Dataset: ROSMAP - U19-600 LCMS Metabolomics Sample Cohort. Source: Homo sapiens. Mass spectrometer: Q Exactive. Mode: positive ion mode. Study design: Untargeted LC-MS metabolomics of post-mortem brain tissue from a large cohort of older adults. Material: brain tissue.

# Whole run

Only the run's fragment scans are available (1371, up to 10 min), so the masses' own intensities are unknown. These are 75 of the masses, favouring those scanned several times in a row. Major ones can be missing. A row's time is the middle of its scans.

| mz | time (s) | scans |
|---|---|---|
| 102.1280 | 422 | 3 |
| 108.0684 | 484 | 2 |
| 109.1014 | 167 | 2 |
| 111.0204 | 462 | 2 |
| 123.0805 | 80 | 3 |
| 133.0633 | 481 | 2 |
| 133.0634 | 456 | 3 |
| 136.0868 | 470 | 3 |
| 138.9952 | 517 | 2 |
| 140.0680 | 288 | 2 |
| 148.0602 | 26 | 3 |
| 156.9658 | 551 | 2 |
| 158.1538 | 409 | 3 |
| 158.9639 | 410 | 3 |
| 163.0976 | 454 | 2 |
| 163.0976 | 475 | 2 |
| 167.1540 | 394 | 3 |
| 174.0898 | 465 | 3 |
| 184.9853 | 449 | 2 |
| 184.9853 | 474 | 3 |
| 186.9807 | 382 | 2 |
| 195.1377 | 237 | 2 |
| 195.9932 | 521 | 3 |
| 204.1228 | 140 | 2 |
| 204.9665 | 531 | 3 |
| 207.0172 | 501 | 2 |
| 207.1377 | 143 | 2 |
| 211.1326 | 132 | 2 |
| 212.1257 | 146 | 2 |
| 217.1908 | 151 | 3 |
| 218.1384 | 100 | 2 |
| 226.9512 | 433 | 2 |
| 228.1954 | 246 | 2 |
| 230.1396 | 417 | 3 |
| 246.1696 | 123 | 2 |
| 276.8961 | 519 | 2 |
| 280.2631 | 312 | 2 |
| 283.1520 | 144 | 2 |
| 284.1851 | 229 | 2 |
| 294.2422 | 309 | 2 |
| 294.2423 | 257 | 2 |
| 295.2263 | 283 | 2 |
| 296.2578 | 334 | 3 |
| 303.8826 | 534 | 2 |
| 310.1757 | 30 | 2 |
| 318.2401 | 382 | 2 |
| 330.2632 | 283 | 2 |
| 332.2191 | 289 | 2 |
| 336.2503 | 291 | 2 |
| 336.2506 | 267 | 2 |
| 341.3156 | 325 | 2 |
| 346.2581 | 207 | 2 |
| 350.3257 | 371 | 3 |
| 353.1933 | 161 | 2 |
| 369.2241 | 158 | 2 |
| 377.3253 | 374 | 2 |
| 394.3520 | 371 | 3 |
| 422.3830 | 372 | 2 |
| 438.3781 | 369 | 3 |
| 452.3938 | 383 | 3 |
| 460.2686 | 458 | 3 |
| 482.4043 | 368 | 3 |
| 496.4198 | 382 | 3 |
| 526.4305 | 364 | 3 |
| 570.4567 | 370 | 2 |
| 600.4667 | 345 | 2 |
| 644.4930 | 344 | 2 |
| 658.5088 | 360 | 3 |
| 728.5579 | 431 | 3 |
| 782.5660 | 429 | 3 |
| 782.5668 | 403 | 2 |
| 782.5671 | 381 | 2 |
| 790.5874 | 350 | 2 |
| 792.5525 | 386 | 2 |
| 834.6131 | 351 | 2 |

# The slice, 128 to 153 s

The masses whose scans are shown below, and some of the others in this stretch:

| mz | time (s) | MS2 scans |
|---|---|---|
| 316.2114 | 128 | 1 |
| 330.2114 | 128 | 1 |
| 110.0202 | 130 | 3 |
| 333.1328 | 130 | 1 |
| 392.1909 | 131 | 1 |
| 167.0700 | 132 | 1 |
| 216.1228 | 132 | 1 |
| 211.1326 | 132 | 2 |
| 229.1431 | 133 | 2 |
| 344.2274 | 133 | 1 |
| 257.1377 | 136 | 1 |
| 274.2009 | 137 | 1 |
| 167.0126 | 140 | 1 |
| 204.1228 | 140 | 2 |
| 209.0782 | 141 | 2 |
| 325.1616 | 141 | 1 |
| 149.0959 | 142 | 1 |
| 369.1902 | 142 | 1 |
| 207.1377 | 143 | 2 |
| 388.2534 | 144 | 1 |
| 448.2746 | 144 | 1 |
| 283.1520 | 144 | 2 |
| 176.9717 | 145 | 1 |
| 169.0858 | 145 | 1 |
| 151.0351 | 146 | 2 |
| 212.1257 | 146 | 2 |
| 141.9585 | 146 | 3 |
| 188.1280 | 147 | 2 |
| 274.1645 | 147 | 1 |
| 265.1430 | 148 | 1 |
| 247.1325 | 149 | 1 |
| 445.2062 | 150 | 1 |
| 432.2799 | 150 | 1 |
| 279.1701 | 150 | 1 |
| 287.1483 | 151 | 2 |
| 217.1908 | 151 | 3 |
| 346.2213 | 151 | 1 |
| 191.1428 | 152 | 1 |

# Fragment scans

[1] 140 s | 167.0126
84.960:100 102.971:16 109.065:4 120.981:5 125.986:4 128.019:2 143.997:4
Reads as inorganic or metal-containing ion.

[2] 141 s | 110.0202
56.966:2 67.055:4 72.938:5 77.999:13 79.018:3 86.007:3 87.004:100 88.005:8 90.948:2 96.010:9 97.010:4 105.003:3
Reads as inorganic or metal-containing ion. A better scan would help confirm this.

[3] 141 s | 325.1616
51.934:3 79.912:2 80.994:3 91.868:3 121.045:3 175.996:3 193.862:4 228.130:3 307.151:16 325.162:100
Tentative composition C15H26NaO6+. A better scan would help confirm this.

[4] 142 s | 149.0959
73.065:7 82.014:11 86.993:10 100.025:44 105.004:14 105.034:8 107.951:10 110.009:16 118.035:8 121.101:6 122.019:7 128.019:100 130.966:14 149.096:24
Tentative composition C10H13O+. Some main peaks are unassigned, so the spectrum may be mixed.

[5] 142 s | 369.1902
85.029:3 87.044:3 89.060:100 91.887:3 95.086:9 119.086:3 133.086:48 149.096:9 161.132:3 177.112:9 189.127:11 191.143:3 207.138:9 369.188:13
Tentative composition C19H29O7+. Another ion of the same compound would help confirm this.
Fragment ions: 89.060 C4H9O2+ | 95.086 C7H11+ | 133.086 C6H13O3+ | 149.096 C10H13O+ | 177.112 C8H17O4+ | 189.127 C13H17O+ | 207.138 C13H19O2+ | 369.188 precursor

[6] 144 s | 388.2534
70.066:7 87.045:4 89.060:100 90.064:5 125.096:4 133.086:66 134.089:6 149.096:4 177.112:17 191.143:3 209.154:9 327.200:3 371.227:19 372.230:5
[M+NH4]+ of C16H34O9, probably Octaethylene glycol, OCCOCCOCCOCCOCCOCCOCCOCCO.
Structure candidates for C16H34O9 [M+NH4]+, most likely first: Octaethylene glycol, OCCOCCOCCOCCOCCOCCOCCOCCO, p=0.88 | not listed, p=0.12
Fragment ions: 89.060 C4H9O2+ (piece *CCOCCO) | 125.096 C8H13O+ | 133.086 C6H13O3+ (piece *CCOCCOCCO) | 149.096 C10H13O+ | 177.112 C8H17O4+ (piece *CCOCCOCCOCCO) | 209.154 C13H21O2+ | 371.227 C16H35O9+ loss of NH3

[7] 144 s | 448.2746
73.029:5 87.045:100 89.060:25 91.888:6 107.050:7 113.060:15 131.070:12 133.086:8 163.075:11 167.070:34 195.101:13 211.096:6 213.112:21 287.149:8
Tentative composition C18H42NO11+.
Fragment ions: 73.029 C3H5O2+ | 87.045 C4H7O2+ | 89.060 C4H9O2+ | 107.050 C7H7O+ | 113.060 C6H9O2+ | 131.070 C6H11O3+ | 133.086 C6H13O3+ | 163.075 C10H11O2+ | 167.070 C9H11O3+ | 195.101 C11H15O3+ | 211.096 C11H15O4+ | 213.112 C11H17O4+

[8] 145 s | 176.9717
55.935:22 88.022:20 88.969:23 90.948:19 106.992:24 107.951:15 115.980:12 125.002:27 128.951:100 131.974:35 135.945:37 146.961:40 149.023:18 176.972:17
Reads as inorganic or metal-containing ion.

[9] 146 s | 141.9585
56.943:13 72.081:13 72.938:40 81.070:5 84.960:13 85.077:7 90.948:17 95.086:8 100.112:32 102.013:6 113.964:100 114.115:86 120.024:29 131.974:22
Reads as inorganic or metal-containing ion.

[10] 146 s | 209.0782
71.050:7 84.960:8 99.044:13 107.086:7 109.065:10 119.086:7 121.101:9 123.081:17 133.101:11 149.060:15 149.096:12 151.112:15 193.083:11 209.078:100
Likely formula C9H14O4 ([M+Na]+, ion C9H14NaO4+). A better scan would help confirm this.
Fragment ions: 71.050 C4H7O+ | 99.044 C5H7O2+ | 107.086 C8H11+ | 109.065 C7H9O+ | 123.081 C8H11O+ loss of CH3NaO3 | 149.060 C9H9O2+ | 209.078 precursor

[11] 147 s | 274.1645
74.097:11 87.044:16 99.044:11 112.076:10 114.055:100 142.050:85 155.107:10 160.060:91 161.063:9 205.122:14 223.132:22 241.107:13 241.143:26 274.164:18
Likely formula C13H23NO5 ([M+H]+, ion C13H24NO5+). Likely class: Carboxylic acids and derivatives.
Fragment ions: 74.097 C4H12N+ | 87.044 C4H7O2+ | 99.044 C5H7O2+ | 112.076 C6H10NO+ | 114.055 C5H8NO2+ | 142.050 C6H8NO3+ | 155.107 C9H15O2+ | 160.060 C6H10NO4+ | 274.164 precursor

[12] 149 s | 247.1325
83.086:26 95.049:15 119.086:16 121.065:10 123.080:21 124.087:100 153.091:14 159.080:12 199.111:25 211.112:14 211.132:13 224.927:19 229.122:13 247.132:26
Ion formula C15H19O3+; adduct and structure open.
Fragment ions: 83.086 C6H11+ | 95.049 C6H7O+ | 119.086 C9H11+ | 121.065 C8H9O+ | 123.080 C8H11O+ | 153.091 C9H13O2+ loss of C6H6O | 159.080 C11H11O+ loss of C4H8O2 | 199.111 C14H15O+ loss of CH4O2 | 211.112 C15H15O+ loss of 2 H2O | 229.122 C15H17O2+ loss of H2O | 247.132 precursor

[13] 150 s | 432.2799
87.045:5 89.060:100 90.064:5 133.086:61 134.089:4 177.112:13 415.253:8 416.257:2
[M+NH4]+ of C18H38O10, probably Nonaethylene glycol, OCCOCCOCCOCCOCCOCCOCCOCCOCCO. Likely class: Organooxygen compounds.
Structure candidates for C18H38O10 [M+NH4]+, most likely first: Nonaethylene glycol, OCCOCCOCCOCCOCCOCCOCCOCCOCCO, p=0.88 | not listed, p=0.12
Fragment ions: 87.045 C4H7O2+ | 89.060 C4H9O2+ (piece *CCOCCO) | 133.086 C6H13O3+ (piece *CCOCCOCCO) | 177.112 C8H17O4+ (piece *CCOCCOCCOCCO) | 415.253 C18H39O10+ loss of NH3

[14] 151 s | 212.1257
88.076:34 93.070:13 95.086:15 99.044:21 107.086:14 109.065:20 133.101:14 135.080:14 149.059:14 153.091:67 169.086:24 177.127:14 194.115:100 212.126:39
Precursor loses H2O to 194.115. Low-mass fragments fit 88.076 C4H10NO+. Candidate ion formulas, none certain: C9H19NNaO3+, score 0.16.

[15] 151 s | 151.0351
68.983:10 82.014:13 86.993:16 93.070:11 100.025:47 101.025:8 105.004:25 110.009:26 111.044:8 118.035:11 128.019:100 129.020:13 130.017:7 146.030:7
Probably not a sample metabolite as such: magnesium adduct ion, MgC5H7N2O2+.

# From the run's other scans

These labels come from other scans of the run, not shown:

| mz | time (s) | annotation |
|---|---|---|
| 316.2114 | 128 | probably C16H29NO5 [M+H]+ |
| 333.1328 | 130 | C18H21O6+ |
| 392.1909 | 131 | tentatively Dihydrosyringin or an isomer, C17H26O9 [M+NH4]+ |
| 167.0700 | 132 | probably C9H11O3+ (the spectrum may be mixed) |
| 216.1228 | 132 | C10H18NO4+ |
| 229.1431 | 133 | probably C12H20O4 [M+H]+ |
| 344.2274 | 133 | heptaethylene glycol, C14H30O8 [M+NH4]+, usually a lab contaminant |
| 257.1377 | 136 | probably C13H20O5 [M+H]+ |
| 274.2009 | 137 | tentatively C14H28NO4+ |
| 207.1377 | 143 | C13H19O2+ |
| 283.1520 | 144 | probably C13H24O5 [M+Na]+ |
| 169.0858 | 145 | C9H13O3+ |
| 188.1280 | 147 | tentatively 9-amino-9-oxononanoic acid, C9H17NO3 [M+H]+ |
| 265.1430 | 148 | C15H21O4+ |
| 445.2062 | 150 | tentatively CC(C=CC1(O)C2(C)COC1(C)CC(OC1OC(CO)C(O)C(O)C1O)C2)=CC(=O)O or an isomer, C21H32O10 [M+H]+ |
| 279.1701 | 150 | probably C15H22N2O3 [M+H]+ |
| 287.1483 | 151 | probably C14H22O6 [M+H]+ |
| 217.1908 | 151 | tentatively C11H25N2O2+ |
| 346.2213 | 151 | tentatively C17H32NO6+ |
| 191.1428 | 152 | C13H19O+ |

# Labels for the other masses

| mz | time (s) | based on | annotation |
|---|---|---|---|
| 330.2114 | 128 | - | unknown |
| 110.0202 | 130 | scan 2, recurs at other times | probably an inorganic or metal-containing ion (perhaps background, or a peak's tail) |
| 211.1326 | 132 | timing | probably [M+H-H2O]+ of the molecule that gives 229.1431 (C12H20O4) |
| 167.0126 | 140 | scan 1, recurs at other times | probably an inorganic or metal-containing ion (perhaps background, or a peak's tail) |
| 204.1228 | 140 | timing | probably [M+NH4]+ of the molecule that gives 209.0782 (C9H14O4) |
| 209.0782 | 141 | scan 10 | probably C9H14O4 [M+Na]+ |
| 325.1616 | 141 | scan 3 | tentatively C15H26NaO6+ |
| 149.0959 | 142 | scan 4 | tentatively C10H13O+ (the spectrum may be mixed) |
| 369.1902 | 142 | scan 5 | tentatively C19H29O7+ |
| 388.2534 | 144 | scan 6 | likely Octaethylene glycol, C16H34O9 [M+NH4]+, usually a lab contaminant |
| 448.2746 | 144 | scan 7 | tentatively C18H42NO11+ |
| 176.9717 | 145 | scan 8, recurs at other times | probably an inorganic or metal-containing ion (perhaps background, or a peak's tail) |
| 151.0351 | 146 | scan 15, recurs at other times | probably a magnesium adduct ion (perhaps background, or a peak's tail) |
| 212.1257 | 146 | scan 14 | unknown |
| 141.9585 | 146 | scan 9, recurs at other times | probably an inorganic or metal-containing ion (perhaps background, or a peak's tail) |
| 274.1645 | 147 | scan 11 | probably C13H23NO5 [M+H]+ |
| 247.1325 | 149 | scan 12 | C15H19O3+ |
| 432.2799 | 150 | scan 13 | likely Nonaethylene glycol, C18H38O10 [M+NH4]+, usually a lab contaminant |

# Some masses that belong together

- At 133 s, 2 masses probably come from one molecule, C12H20O4: 229.1431 [M+H]+ and 211.1326 [M+H-H2O]+.
- At 141 s, 2 masses probably come from one molecule, C9H14O4: 209.0782 [M+Na]+ and 204.1228 [M+NH4]+.